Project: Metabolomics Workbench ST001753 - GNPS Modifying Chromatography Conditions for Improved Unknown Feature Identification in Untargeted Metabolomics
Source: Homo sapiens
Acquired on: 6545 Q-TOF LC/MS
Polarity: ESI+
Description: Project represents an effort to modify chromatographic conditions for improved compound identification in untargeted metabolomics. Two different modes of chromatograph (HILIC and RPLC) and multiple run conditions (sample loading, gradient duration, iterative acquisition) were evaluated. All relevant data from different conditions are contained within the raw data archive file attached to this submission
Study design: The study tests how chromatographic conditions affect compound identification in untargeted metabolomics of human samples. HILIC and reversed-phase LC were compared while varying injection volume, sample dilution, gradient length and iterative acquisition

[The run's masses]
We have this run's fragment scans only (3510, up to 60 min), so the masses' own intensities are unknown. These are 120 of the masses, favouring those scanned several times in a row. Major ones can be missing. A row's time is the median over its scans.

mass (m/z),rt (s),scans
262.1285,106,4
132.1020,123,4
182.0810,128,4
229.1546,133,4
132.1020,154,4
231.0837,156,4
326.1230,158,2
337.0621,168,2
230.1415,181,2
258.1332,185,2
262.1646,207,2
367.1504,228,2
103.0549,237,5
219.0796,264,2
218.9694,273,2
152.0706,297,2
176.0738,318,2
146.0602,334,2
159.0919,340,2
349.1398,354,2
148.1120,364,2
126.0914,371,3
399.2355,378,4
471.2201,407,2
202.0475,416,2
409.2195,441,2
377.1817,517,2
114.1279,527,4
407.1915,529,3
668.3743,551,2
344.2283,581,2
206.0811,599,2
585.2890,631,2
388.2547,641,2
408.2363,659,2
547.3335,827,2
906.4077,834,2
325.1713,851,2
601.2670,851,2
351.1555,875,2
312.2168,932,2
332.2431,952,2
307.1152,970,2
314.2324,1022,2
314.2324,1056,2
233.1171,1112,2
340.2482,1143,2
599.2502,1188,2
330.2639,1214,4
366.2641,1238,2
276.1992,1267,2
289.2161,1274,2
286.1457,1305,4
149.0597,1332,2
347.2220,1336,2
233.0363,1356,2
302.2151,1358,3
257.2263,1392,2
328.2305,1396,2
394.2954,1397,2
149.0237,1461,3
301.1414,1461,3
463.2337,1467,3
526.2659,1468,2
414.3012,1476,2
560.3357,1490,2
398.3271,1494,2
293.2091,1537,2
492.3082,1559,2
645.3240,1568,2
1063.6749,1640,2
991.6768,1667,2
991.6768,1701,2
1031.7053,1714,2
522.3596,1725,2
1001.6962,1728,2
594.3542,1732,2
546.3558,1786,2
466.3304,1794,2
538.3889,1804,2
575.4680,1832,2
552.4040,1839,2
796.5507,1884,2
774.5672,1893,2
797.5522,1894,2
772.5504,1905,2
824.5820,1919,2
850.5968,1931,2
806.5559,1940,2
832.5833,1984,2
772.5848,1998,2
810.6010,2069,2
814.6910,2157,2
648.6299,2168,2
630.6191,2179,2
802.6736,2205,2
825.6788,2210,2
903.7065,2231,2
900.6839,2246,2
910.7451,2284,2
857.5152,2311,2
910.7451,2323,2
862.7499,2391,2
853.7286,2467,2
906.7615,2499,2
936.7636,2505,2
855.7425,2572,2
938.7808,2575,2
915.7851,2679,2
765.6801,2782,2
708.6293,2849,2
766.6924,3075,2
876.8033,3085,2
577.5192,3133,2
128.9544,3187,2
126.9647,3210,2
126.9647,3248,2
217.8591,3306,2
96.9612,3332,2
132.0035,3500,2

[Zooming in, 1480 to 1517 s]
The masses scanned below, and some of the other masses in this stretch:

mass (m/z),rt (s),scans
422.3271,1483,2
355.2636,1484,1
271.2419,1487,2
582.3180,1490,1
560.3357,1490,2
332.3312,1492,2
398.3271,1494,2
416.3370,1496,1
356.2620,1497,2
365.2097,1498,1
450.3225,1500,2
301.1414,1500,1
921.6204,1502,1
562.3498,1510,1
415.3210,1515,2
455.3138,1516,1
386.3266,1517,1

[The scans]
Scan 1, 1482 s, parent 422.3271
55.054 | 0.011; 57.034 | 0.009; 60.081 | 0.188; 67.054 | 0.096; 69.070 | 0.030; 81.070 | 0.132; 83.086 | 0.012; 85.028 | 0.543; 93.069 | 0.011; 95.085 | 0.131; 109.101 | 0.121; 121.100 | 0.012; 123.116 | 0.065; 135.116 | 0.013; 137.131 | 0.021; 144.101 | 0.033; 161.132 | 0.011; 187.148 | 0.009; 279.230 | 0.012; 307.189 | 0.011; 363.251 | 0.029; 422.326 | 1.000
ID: CAR 18:3, C25H43NO4, [M+H]+; acylcarnitine by its class-specific fragments.
Peaks: 60.081: C3H10N+ | 67.054: C5H7+ | 69.070: C5H9+ | 81.070: C6H9+ | 85.028: C4H5O2+ | 95.085: C7H11+ | 109.101: C8H13+ | 123.116: C9H15+ | 144.101: C7H14NO2+ | 363.251: C22H35O4+ (loss of C3H9N) | 422.326: precursor

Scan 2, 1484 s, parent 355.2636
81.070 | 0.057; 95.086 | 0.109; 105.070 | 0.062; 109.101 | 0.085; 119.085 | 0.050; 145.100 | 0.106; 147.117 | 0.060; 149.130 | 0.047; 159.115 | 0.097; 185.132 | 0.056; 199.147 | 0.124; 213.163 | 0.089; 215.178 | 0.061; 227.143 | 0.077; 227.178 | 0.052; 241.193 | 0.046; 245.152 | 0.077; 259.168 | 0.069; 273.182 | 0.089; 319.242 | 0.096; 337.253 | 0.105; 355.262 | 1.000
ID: Composition C24H35O2+; not identified further. Confidence 1.00.
Peaks: 81.070: C6H9+ | 95.086: C7H11+ | 105.070: C8H9+ | 109.101: C8H13+ | 119.085: C9H11+ | 145.100: C11H13+ | 147.117: C11H15+ | 185.132: C14H17+ | 199.147: C15H19+ | 213.163: C16H21+ | 215.178: C16H23+ | 227.143: C16H19O+ | 227.178: C17H23+ | 241.193: C18H25+ | 245.152: C16H21O2+ | 259.168: C17H23O2+ (loss of C7H12) | 319.242: C24H31+ (loss of 2 H2O) | 337.253: C24H33O+ (loss of H2O) | 355.262: precursor

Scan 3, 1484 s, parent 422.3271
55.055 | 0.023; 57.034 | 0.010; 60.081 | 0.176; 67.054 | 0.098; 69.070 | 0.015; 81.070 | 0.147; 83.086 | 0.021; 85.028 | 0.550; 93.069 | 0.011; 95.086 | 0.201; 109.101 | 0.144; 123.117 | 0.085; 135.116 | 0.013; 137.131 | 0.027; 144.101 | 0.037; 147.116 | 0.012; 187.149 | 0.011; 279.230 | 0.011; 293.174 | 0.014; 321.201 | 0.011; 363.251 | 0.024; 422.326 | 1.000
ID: Level 3: CAR 18:3 | C25H43NO4 | [M+H]+.
Peaks: 55.055: C4H7+ | 60.081: C3H10N+ | 67.054: C5H7+ | 81.070: C6H9+ | 85.028: C4H5O2+ | 95.086: C7H11+ | 109.101: C8H13+ | 123.117: C9H15+ | 137.131: C10H17+ | 144.101: C7H14NO2+ | 363.251: C22H35O4+ (loss of C3H9N) | 422.326: precursor

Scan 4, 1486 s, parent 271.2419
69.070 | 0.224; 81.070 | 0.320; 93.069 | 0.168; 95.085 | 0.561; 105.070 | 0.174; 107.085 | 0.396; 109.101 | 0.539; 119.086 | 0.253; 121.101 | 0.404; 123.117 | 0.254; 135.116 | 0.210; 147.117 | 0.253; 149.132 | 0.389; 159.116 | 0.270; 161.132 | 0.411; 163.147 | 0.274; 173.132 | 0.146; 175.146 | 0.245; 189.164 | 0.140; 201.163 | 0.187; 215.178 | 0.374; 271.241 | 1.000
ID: Composition C20H31+; not identified further. Confidence 1.00.
Peaks: 69.070: C5H9+ | 81.070: C6H9+ | 93.069: C7H9+ | 95.085: C7H11+ | 105.070: C8H9+ | 107.085: C8H11+ | 109.101: C8H13+ | 119.086: C9H11+ | 121.101: C9H13+ | 123.117: C9H15+ | 135.116: C10H15+ | 147.117: C11H15+ | 149.132: C11H17+ | 159.116: C12H15+ | 161.132: C12H17+ | 163.147: C12H19+ | 173.132: C13H17+ (loss of C7H14) | 189.164: C14H21+ (loss of C6H10) | 201.163: C15H21+ (loss of C5H10) | 215.178: C16H23+ (loss of C4H8) | 271.241: precursor

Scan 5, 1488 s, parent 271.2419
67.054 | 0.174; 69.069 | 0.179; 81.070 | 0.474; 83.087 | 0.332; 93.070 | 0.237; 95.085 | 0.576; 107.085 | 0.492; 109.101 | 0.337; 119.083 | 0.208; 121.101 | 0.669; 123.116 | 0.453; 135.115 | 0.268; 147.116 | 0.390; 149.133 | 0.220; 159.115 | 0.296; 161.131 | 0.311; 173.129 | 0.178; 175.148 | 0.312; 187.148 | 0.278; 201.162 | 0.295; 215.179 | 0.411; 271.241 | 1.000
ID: Composition C20H31+; not identified further. Confidence 1.00.
Peaks: 67.054: C5H7+ | 69.069: C5H9+ | 81.070: C6H9+ | 93.070: C7H9+ | 95.085: C7H11+ | 107.085: C8H11+ | 109.101: C8H13+ | 121.101: C9H13+ | 123.116: C9H15+ | 147.116: C11H15+ | 149.133: C11H17+ | 161.131: C12H17+ | 175.148: C13H19+ (loss of C7H12) | 187.148: C14H19+ (loss of C6H12) | 215.179: C16H23+ (loss of C4H8) | 271.241: precursor

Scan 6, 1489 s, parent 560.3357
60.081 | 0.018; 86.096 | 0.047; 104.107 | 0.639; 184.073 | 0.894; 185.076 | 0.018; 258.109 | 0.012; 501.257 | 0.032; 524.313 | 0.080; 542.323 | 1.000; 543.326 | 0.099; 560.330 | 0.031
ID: Likely the lipid LPC 20:4;O (C28H50NO8P, [M+H]+). Confidence 0.81.
Peaks: 86.096: C5H12N+ | 104.107: C5H14NO+ | 184.073: C5H15NO4P+ | 524.313: C28H47NO6P+ (loss of 2 H2O) | 542.323: C28H49NO7P+ (loss of H2O) | 560.330: precursor

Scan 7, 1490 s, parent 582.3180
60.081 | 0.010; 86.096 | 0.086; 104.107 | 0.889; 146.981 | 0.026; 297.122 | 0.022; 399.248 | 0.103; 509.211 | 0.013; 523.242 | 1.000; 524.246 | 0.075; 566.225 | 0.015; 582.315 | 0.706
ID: Elutes with scan 6, and together they fit one molecule, C28H50NO8P, as [M+H]+ there and [M+Na]+ here. A weak lead: PC 20:3, C28H50NO8P, [M+Na]+. Confidence 0.58.
Peaks: 86.096: C5H12N+ | 104.107: C5H14NO+ | 523.242: C25H41NaO8P+ (loss of C3H9N) | 582.315: precursor

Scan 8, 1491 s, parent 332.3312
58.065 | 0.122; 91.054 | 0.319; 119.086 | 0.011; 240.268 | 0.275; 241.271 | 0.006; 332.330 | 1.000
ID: Benzyl-dimethyl-tetradecylammonium, CCCCCCCCCCCCCC[N+](C)(C)Cc1ccccc1 or a close isomer (C23H42N, [M]+). Confidence 0.97.
Peaks: 58.065: C3H8N+ | 91.054: C7H7+ | 240.268: C16H34N+ (loss of C7H8) | 332.330: precursor

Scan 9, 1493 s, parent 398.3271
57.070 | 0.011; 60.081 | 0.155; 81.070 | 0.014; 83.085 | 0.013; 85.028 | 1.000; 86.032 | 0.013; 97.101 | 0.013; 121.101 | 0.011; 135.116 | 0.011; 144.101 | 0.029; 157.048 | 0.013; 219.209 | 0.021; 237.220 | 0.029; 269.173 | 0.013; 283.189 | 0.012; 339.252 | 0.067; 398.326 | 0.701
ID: acylcarnitine; CAR 16:1; C23H43NO4; [M+H]+.
Peaks: 60.081: C3H10N+ | 85.028: C4H5O2+ | 339.252: C20H35O4+ (loss of C3H9N) | 398.326: precursor

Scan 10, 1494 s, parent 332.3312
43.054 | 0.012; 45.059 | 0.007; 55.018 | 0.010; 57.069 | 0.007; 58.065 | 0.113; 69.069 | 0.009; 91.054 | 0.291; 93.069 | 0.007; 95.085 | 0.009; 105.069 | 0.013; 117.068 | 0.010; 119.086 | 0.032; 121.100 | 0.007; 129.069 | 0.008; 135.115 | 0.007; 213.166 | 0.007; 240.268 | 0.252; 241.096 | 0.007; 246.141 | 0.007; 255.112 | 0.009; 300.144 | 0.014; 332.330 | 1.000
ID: Benzyl-dimethyl-tetradecylammonium, CCCCCCCCCCCCCC[N+](C)(C)Cc1ccccc1 or a close isomer (C23H42N, [M]+). Confidence 0.93.
Peaks: 43.054: C3H7+ | 58.065: C3H8N+ | 91.054: C7H7+ | 105.069: C8H9+ | 119.086: C9H11+ | 240.268: C16H34N+ (loss of C7H8) | 332.330: precursor

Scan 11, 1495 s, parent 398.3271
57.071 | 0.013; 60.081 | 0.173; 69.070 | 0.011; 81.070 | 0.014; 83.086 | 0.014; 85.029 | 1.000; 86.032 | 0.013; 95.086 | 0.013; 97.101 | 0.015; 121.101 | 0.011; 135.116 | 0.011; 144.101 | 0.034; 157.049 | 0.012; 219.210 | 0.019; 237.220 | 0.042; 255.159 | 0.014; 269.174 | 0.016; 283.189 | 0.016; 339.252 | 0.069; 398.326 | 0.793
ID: [M+H]+ of CAR 16:1, C23H43NO4 (rule-based lipid annotation).
Peaks: 60.081: C3H10N+ | 85.029: C4H5O2+ | 237.220: C16H29O+ | 339.252: C20H35O4+ (loss of C3H9N) | 398.326: precursor

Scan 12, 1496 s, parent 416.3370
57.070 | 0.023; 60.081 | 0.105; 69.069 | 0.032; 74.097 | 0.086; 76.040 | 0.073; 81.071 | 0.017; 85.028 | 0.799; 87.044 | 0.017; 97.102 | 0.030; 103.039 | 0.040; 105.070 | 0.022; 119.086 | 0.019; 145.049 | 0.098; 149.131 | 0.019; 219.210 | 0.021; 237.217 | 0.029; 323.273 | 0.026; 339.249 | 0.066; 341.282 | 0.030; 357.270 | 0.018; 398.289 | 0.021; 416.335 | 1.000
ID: [M+H]+ of CAR 16:0;O, C23H45NO5 (rule-based lipid annotation).
Peaks: 60.081: C3H10N+ | 74.097: C4H12N+ | 76.040: C2H6NO2+ | 85.028: C4H5O2+ | 103.039: C4H7O3+ | 145.049: C6H9O4+ | 416.335: precursor

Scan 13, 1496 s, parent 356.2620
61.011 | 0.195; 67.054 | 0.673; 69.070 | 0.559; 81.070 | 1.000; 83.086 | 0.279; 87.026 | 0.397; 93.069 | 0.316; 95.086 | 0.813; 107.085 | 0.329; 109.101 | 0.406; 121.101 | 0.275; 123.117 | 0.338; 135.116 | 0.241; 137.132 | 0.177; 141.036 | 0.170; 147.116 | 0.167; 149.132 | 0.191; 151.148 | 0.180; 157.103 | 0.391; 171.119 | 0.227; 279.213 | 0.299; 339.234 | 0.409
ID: Formula only (level 4): ion C20H38NO2S+; adduct uncertain.
Peaks: 61.011: C2H5S+ | 67.054: C5H7+ | 69.070: C5H9+ | 81.070: C6H9+ | 83.086: C6H11+ | 87.026: C4H7S+ | 93.069: C7H9+ | 95.086: C7H11+ | 107.085: C8H11+ | 109.101: C8H13+ | 121.101: C9H13+ | 123.117: C9H15+ | 135.116: C10H15+ | 137.132: C10H17+ | 141.036: C7H9OS+ | 147.116: C11H15+ | 149.132: C11H17+ | 151.148: C11H19+ | 157.103: C9H17S+ | 171.119: C10H19S+ | 279.213: C18H31S+ (loss of C2H7NO2) | 339.234: C20H35O2S+ (loss of NH3)

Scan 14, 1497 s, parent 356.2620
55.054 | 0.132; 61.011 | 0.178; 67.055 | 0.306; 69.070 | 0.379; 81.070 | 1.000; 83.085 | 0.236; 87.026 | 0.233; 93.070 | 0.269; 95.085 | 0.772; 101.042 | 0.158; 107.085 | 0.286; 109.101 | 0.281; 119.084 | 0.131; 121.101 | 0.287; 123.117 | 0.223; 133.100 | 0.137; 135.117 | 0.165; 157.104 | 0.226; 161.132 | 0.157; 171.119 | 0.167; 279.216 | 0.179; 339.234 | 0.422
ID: Formula only (level 4): C20H37NO2S, [M+H]+.
Peaks: 55.054: C4H7+ | 61.011: C2H5S+ | 67.055: C5H7+ | 69.070: C5H9+ | 81.070: C6H9+ | 83.085: C6H11+ | 87.026: C4H7S+ | 93.070: C7H9+ | 95.085: C7H11+ | 101.042: C5H9S+ | 107.085: C8H11+ | 109.101: C8H13+ | 121.101: C9H13+ | 123.117: C9H15+ | 133.100: C10H13+ | 135.117: C10H15+ | 157.104: C9H17S+ | 161.132: C12H17+ | 171.119: C10H19S+ | 339.234: C20H35O2S+ (loss of NH3)

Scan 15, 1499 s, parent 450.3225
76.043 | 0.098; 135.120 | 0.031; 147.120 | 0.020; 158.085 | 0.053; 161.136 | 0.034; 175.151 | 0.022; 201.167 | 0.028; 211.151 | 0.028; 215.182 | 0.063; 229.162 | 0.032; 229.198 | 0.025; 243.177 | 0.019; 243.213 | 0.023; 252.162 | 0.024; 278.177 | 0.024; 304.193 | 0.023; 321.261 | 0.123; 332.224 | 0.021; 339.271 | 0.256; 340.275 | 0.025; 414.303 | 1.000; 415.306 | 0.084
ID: Composition C26H44NO5+; not identified further. This scan alone may not settle the call.

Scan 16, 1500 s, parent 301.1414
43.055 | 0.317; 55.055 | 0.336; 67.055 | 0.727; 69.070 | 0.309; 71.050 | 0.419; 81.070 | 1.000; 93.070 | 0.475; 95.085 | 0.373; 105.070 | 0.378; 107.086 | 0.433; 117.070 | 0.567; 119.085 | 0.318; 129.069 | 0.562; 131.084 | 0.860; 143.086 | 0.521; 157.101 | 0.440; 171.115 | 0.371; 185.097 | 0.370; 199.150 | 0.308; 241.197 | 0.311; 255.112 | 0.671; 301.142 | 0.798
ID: Tentative composition C16H22NaO4+. Confidence 0.83.
Peaks: 43.055: C3H7+ | 55.055: C4H7+ | 67.055: C5H7+ | 69.070: C5H9+ | 71.050: C4H7O+ | 81.070: C6H9+ | 93.070: C7H9+ | 95.085: C7H11+ | 105.070: C8H9+ | 107.086: C8H11+ | 117.070: C9H9+ | 119.085: C9H11+ | 129.069: C10H9+ | 143.086: C11H11+ | 157.101: C12H13+ | 171.115: C13H15+ | 185.097: C13H13O+ | 301.142: precursor

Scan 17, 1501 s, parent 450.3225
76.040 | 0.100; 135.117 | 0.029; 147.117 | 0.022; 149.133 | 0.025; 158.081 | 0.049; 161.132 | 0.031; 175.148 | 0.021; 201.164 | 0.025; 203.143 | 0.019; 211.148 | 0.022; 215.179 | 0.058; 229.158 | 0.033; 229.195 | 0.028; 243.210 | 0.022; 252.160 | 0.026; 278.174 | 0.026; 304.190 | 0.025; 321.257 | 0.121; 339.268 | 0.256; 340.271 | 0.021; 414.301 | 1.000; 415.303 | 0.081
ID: Glycoursodeoxycholic acid, CC(CCC(=O)NCC(=O)O)C1CCC2C3C(O)CC4CC(O)CCC4(C)C3CCC12C or a close isomer (C26H43NO5, [M+H]+). Confidence 0.98. Likely class: Steroids and steroid derivatives.
Peaks: 76.040: C2H6NO2+ | 158.081: C7H12NO3+ | 215.179: C16H23+ | 321.257: C24H33+ | 339.268: C24H35O+ | 414.301: C26H40NO3+ (loss of 2 H2O)

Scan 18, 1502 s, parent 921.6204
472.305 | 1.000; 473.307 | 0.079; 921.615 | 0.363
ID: Appears at about the same time as scan 17, and together they fit one molecule, C26H43NO5, as [M+H]+ there and [2M+Na]+ here. The ion is then C52H86N2NaO10+.

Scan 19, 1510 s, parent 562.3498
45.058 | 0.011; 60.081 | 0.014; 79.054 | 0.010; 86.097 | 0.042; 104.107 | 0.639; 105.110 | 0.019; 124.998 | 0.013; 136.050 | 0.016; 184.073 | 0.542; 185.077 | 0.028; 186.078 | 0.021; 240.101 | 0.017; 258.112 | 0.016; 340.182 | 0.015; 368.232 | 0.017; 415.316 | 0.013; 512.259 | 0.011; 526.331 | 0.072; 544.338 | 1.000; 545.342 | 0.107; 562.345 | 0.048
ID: Likely the lipid PC 20:2 (C28H52NO8P, [M+H]+). Confidence 0.77.
Peaks: 86.097: C5H12N+ | 104.107: C5H14NO+ | 184.073: C5H15NO4P+ | 526.331: C28H49NO6P+ (loss of 2 H2O) | 544.338: C28H51NO7P+ (loss of H2O) | 562.345: precursor

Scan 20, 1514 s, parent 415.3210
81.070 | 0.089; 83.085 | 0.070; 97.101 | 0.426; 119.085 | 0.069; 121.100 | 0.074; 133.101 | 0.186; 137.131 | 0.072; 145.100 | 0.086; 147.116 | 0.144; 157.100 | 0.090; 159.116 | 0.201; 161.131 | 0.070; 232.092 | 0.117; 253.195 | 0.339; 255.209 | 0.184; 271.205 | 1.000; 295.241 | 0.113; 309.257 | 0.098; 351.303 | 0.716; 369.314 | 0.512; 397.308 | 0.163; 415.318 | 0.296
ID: Composition C27H43O3+; not identified further. Confidence 1.00.
Peaks: 81.070: C6H9+ | 83.085: C6H11+ | 97.101: C7H13+ | 119.085: C9H11+ | 121.100: C9H13+ | 133.101: C10H13+ | 137.131: C10H17+ | 147.116: C11H15+ | 157.100: C12H13+ | 159.116: C12H15+ | 253.195: C19H25+ | 271.205: C19H27O+ | 295.241: C22H31+ | 309.257: C23H33+ | 351.303: C26H39+ (loss of CH2O2 + H2O) | 369.314: C26H41O+ (loss of CH2O2) | 397.308: C27H41O2+ (loss of H2O) | 415.318: precursor

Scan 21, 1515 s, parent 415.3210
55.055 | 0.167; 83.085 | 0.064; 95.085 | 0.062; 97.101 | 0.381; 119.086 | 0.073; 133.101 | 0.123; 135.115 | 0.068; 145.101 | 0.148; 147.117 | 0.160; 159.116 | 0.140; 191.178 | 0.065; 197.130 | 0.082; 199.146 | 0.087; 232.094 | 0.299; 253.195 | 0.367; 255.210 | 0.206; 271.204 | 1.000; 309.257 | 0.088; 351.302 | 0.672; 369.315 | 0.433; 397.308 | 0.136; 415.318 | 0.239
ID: Composition C27H43O3+; not identified further. Confidence 1.00.
Peaks: 55.055: C4H7+ | 83.085: C6H11+ | 95.085: C7H11+ | 97.101: C7H13+ | 119.086: C9H11+ | 133.101: C10H13+ | 145.101: C11H13+ | 147.117: C11H15+ | 159.116: C12H15+ | 253.195: C19H25+ | 255.210: C19H27+ | 271.204: C19H27O+ | 309.257: C23H33+ | 351.302: C26H39+ (loss of CH2O2 + H2O) | 369.315: C26H41O+ (loss of CH2O2) | 397.308: C27H41O2+ (loss of H2O) | 415.318: precursor

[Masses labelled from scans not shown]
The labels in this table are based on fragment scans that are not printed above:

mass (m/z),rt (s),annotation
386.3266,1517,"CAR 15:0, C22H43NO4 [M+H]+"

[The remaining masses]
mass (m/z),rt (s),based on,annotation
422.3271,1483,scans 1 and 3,"CAR 18:3, C25H43NO4 [M+H]+"
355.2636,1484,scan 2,C24H35O2+
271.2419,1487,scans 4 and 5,C20H31+
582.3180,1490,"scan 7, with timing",probably [M+Na]+ of the molecule that gives 560.3357 (likely LPC 20:4;O)
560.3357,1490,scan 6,"likely LPC 20:4;O, C28H50NO8P [M+H]+"
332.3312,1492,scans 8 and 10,"Benzyl-dimethyl-tetradecylammonium or an isomer, C23H42N [M]+, usually a lab contaminant"
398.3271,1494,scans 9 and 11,"CAR 16:1, C23H43NO4 [M+H]+"
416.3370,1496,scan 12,"CAR 16:0;O, C23H45NO5 [M+H]+"
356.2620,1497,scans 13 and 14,probably C20H37NO2S [M+H]+
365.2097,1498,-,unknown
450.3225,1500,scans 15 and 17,"Glycoursodeoxycholic acid or an isomer, C26H43NO5 [M+H]+"
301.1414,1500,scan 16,tentatively C16H22NaO4+
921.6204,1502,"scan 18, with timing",probably [2M+Na]+ of the molecule that gives 450.3225 (Glycoursodeoxycholic acid or an isomer)
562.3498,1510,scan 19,"likely PC 20:2, C28H52NO8P [M+H]+"
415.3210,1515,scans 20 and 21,C27H43O3+
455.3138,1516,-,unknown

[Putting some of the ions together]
- At 1490 s, 2 masses probably come from one molecule, likely LPC 20:4;O (C28H50NO8P): 560.3357 [M+H]+ and 582.3180 [M+Na]+.
- At 1500 s, 2 masses probably come from one molecule, Glycoursodeoxycholic acid or an isomer (C26H43NO5): 450.3225 [M+H]+ and 921.6204 [2M+Na]+.